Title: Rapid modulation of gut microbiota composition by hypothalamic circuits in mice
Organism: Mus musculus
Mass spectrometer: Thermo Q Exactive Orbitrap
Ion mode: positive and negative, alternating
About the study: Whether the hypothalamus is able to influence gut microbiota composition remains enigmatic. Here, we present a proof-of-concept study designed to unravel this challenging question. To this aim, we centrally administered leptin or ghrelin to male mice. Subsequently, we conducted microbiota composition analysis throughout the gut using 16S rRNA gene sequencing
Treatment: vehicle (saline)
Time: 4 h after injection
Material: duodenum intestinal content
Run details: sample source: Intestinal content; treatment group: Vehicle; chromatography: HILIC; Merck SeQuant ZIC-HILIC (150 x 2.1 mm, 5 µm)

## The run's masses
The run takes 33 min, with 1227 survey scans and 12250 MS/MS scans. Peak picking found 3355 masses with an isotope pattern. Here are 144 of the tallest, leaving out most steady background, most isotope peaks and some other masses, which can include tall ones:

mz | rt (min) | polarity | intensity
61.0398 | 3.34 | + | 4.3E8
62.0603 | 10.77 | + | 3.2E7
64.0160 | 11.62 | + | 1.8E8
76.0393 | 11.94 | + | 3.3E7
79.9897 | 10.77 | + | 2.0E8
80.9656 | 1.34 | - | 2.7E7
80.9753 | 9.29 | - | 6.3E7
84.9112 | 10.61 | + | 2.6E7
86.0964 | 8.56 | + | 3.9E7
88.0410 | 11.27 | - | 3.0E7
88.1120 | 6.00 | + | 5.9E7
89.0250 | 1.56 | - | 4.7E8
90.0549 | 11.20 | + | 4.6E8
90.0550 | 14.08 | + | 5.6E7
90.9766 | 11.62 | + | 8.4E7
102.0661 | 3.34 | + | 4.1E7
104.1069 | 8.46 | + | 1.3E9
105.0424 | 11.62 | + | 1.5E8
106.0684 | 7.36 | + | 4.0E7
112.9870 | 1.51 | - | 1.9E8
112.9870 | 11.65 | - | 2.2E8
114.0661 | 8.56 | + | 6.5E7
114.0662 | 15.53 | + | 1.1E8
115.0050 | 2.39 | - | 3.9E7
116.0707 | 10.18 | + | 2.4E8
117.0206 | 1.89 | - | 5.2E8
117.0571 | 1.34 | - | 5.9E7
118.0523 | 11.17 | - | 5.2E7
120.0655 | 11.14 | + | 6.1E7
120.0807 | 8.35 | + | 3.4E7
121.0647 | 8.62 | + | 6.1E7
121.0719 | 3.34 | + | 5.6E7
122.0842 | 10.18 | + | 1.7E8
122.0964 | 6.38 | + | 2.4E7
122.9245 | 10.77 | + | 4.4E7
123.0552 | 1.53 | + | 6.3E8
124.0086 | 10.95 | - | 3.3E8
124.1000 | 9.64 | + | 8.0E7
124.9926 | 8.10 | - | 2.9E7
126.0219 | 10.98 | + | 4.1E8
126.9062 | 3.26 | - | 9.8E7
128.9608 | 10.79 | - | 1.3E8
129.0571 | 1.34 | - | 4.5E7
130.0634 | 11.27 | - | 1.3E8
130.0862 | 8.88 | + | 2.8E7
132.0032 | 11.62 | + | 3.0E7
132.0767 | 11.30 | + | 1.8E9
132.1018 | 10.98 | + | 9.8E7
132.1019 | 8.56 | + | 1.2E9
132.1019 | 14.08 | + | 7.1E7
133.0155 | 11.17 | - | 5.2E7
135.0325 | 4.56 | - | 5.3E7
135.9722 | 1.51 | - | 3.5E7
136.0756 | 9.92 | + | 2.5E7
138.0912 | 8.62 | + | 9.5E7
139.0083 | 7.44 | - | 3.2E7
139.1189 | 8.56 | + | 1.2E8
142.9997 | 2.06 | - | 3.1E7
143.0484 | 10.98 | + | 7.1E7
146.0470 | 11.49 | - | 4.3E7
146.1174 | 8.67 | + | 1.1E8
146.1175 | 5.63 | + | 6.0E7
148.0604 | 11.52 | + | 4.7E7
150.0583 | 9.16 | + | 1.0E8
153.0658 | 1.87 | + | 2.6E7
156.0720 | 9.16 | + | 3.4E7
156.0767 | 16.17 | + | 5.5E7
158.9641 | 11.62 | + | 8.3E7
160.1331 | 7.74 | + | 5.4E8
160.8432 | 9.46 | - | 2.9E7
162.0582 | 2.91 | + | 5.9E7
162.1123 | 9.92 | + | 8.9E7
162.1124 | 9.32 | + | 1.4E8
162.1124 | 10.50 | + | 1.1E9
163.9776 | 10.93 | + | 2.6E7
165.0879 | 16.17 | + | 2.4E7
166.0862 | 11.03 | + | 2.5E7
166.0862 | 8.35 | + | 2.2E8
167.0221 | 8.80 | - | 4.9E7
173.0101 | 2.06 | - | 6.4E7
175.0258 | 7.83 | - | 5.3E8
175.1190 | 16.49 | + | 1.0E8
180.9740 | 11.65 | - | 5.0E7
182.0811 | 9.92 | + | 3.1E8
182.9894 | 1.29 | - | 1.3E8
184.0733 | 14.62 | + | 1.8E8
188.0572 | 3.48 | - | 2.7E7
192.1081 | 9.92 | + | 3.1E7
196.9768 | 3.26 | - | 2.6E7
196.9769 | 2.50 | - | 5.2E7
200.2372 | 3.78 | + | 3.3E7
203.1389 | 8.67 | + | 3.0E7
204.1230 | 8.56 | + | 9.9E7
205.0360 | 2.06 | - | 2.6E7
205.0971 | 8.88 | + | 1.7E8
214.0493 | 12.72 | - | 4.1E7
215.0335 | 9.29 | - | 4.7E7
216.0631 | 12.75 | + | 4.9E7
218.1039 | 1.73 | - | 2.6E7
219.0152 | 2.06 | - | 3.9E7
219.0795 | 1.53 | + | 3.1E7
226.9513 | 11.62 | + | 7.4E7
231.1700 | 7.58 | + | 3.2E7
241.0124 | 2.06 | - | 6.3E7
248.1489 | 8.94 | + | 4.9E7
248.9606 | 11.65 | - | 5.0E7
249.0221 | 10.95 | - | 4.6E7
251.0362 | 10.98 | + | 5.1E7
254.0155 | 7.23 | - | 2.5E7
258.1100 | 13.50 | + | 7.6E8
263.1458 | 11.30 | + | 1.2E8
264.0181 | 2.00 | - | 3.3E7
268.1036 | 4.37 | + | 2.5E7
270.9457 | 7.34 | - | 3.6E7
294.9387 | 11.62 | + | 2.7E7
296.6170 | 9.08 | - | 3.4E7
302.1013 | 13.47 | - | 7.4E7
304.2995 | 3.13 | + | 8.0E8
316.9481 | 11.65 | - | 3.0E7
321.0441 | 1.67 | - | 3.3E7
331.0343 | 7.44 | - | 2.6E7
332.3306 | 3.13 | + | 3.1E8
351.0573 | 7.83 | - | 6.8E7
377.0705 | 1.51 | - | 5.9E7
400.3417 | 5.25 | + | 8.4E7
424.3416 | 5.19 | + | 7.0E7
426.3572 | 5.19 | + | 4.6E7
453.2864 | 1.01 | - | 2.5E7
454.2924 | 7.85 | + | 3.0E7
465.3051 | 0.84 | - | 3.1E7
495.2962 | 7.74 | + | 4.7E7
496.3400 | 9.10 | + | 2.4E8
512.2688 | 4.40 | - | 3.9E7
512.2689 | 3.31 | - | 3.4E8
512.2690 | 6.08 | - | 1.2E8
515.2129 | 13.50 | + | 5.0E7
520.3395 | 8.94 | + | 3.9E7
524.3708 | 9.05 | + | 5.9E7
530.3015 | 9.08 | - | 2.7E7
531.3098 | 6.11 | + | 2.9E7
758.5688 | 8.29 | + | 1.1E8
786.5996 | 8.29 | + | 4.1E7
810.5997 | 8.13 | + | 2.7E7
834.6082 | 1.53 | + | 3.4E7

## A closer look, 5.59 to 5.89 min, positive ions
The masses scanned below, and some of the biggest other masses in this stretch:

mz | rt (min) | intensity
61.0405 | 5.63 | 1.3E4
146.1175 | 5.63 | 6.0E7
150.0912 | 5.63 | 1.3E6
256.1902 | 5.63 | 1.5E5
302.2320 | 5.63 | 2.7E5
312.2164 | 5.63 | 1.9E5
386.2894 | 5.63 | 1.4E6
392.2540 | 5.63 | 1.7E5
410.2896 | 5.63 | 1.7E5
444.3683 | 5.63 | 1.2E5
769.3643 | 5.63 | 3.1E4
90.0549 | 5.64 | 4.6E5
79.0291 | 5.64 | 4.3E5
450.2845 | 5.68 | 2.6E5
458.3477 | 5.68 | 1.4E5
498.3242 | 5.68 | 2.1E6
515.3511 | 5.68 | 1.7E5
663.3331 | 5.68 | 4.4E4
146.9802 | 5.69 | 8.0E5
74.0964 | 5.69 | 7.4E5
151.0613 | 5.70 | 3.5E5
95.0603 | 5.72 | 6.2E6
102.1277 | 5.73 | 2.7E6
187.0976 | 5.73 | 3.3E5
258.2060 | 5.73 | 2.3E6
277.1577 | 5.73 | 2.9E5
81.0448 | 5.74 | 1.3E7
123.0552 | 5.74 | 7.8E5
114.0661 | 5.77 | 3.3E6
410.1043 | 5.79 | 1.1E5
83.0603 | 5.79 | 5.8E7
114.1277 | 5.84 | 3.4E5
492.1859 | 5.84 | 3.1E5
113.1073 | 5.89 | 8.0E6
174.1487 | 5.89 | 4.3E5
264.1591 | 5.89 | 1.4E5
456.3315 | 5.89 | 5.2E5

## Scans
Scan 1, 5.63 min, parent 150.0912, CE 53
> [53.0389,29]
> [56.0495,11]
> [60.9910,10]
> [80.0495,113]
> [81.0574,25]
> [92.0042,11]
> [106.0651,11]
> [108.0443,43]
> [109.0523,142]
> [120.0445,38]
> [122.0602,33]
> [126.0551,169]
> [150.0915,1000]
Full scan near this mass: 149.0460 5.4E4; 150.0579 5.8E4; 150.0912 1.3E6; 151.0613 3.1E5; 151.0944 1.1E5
Losses from the precursor: C2H4 to 122.0602, C3H6 to 108.0443. The ion is C9H12NO+.

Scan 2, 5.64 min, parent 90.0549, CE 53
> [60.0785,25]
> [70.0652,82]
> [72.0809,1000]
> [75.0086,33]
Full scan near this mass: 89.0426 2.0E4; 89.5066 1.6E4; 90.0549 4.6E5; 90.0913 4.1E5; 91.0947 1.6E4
Ion formula probably C3H8NO2+. Much of the strong signal is not assigned to this ion.

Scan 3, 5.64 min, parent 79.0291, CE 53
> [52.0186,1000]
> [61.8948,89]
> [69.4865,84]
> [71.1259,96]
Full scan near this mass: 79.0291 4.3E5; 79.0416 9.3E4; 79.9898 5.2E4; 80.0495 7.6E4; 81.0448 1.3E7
Losses from the precursor: HCN to 52.0186. Ion C4H3N2+, likely [M+H]+ of C4H2N2; structure open. This scan alone may not settle the call.
Possible structures for C4H2N2 [M+H]+ (probability): fumaronitrile, N#CC=CC#N, p=10% | none of these, p=90%

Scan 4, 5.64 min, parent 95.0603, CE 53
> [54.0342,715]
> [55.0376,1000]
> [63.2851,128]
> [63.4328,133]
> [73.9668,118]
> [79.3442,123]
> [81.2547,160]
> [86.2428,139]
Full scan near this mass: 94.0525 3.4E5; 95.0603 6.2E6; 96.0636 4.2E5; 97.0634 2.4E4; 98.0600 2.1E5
Ion formula probably C5H7N2+. Much of the strong signal is not assigned to this ion.

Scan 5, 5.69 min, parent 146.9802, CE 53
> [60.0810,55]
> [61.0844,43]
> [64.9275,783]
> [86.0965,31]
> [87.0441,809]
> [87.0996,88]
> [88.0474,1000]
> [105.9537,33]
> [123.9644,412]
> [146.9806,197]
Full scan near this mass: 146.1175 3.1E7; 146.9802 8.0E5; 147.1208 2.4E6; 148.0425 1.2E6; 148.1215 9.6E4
Reads as inorganic or metal-containing ion. This scan alone may not settle the call. The spectrum may be mixed.

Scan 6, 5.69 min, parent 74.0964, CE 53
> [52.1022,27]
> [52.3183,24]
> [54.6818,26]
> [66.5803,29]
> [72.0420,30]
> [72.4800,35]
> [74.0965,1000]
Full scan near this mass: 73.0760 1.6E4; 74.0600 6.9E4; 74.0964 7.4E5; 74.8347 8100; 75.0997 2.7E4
The ion is C4H12N+. This scan alone may not settle the call.

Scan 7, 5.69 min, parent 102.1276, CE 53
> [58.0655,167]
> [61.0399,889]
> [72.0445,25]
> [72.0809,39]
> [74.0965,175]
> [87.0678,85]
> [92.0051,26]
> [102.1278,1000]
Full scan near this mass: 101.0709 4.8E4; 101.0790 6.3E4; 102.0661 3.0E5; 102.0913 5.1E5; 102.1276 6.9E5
Assigned ions: 74.0965 C4H12N+, 72.0809 C4H10N+, 58.0655 C3H8N+. The ion is C6H16N+. The spectrum may be mixed.

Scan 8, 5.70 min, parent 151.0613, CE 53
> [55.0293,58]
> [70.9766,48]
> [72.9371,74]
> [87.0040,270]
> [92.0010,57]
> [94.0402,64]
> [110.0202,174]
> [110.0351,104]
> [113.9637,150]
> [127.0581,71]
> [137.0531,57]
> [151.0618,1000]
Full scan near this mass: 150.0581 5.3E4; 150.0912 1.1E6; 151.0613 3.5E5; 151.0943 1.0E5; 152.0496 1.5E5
The ion is C6H7N4O+. This scan alone may not settle the call.

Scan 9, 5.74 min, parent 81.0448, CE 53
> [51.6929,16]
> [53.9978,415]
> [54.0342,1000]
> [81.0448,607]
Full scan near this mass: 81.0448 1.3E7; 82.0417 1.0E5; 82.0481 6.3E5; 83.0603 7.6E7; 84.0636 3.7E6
Losses from the precursor: HCN to 54.0342. Ion C4H5N2+, likely [M+H]+ of C4H4N2; structure open.
Possible structures for C4H4N2 [M+H]+ (probability): Pyrimidine, c1cncnc1, p=29% | Pyridazine, c1ccnnc1, p=7% | Pyrazine, c1cnccn1, p=7% | none of these, p=57%

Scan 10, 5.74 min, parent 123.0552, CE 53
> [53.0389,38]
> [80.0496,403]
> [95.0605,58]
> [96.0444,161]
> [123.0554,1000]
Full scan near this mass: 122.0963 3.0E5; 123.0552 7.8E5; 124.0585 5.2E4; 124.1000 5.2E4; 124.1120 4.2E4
Losses from the precursor: HCN to 96.0444, CO to 95.0605, HNCO to 80.0496. Fragment formulas: 96.0444 C5H6NO+, 95.0605 C5H7N2+, 80.0496 C5H6N+, 53.0389 C4H5+. [M+H]+ of C6H6N2O, probably Nicotinamide, NC(=O)c1cccnc1. Class: Pyridines and derivatives.
Possible structures for C6H6N2O [M+H]+ (probability): Nicotinamide, NC(=O)c1cccnc1, p=89% | Isonicotinamide, NC(=O)c1ccncc1, p=4% | none of these, p=7%

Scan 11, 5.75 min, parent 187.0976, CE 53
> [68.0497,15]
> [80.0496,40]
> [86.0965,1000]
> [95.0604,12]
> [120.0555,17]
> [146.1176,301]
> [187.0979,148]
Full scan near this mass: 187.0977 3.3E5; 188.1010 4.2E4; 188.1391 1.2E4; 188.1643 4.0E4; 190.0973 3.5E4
No formula scored well. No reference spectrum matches.

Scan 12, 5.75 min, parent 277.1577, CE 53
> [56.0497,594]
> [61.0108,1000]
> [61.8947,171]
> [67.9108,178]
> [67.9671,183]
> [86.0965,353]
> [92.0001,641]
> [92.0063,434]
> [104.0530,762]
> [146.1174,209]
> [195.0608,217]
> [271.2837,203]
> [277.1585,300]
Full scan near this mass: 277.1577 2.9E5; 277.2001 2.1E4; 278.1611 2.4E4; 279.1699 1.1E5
Ion formula probably C12H25N2O3S+. The call may need more than this one scan.

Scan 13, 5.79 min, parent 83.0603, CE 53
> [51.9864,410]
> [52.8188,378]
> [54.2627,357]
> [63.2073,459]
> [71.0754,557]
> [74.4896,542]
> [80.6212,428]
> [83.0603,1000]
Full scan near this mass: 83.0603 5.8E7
Ion formula probably C4H7N2+. This scan alone may not settle the call. Much of the strong signal is not assigned to this ion.

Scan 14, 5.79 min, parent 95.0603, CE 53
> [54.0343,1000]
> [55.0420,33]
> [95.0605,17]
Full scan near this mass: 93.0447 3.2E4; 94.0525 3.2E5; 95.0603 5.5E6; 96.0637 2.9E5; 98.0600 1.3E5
The ion is C5H7N2+. May be an in-source fragment.

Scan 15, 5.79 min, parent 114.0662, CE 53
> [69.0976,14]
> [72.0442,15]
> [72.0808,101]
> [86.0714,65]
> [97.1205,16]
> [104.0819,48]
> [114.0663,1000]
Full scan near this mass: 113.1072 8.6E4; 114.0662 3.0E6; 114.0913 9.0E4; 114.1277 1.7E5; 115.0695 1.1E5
Losses from the precursor: CO to 86.0714. The ion is C4H8N3O+.

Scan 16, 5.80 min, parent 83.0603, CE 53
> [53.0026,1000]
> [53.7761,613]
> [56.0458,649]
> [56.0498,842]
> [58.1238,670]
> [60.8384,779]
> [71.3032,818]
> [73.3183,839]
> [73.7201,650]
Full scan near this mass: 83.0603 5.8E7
Losses from the precursor: HCN to 56.0498. Ion C4H7N2+, likely [M+H]+ of C4H6N2; structure open. Much of the strong signal is not assigned to this ion.

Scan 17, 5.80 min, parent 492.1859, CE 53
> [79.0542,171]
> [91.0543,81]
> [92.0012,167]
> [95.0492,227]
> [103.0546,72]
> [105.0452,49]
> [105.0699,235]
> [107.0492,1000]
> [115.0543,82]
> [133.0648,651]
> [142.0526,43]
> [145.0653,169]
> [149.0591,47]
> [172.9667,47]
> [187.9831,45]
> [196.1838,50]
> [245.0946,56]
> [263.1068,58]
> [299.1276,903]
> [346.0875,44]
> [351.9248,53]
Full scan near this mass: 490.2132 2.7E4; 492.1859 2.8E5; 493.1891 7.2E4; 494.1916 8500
Ion C24H30NO10+, likely [M+NH4]+ of C24H26O10; structure open. Class: Lignan glycosides.
Possible structures for C24H26O10 [M+NH4]+ (probability): Enterolactone 3''-glucuronide, O=C1OCC(Cc2cccc(OC3OC(C(=O)O)C(O)C(O)C3O)c2)C1Cc1cccc(O)c1, p=15% | Enterolactone 3'-glucuronide, O=C1OCC(Cc2cccc(O)c2)C1Cc1cccc(OC2OC(C(=O)O)C(O)C(O)C2O)c1, p=14% | none of these, p=71%

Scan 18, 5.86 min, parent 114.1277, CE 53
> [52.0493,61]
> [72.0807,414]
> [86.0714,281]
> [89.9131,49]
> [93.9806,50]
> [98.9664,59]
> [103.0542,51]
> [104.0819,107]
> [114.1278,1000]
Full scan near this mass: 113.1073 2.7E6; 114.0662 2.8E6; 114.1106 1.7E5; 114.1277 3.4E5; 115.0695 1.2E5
Losses from the precursor: C3H6 to 72.0807. The ion is C7H16N+. This scan alone may not settle the call. The spectrum may be mixed.

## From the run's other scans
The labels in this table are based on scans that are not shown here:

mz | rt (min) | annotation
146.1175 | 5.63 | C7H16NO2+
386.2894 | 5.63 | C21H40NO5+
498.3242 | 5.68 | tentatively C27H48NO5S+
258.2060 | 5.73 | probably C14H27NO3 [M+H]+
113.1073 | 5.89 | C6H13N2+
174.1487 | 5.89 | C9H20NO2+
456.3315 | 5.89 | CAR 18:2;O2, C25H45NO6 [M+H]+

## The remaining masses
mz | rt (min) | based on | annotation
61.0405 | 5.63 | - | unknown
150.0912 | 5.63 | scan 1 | C9H12NO+
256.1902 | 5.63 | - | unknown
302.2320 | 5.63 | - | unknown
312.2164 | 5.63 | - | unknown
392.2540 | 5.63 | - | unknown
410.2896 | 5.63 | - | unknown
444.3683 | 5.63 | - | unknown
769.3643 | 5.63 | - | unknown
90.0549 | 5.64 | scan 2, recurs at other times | tentatively C3H8NO2+ (the spectrum may be mixed) (perhaps background, or a peak's tail)
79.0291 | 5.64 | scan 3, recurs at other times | probably C4H2N2 [M+H]+ (perhaps background, or a peak's tail)
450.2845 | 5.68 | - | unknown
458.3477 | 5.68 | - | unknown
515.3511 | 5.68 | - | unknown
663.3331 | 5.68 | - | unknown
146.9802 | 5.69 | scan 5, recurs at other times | probably an inorganic or metal-containing ion (perhaps background, or a peak's tail)
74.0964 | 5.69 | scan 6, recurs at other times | probably C4H12N+ (perhaps background, or a peak's tail)
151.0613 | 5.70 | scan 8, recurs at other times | probably C6H7N4O+ (perhaps background, or a peak's tail)
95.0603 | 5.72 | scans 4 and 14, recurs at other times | tentatively C5H7N2+ (the spectrum may be mixed) (perhaps background, or a peak's tail)
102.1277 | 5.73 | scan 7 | probably C6H16N+ (the spectrum may be mixed)
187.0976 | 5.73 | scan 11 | unknown
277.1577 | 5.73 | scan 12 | tentatively C12H25N2O3S+
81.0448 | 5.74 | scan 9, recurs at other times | probably C4H4N2 [M+H]+ (perhaps background, or a peak's tail)
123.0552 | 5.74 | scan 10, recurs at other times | likely Nicotinamide, C6H6N2O [M+H]+ (perhaps background, or a peak's tail)
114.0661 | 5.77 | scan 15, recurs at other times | probably C4H8N3O+ (perhaps background, or a peak's tail)
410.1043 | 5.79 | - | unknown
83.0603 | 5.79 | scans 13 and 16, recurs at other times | probably C4H6N2 [M+H]+ (the spectrum may be mixed) (perhaps background, or a peak's tail)
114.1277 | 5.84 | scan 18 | probably C7H16N+ (the spectrum may be mixed)
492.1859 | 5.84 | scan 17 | probably C24H26O10 [M+NH4]+
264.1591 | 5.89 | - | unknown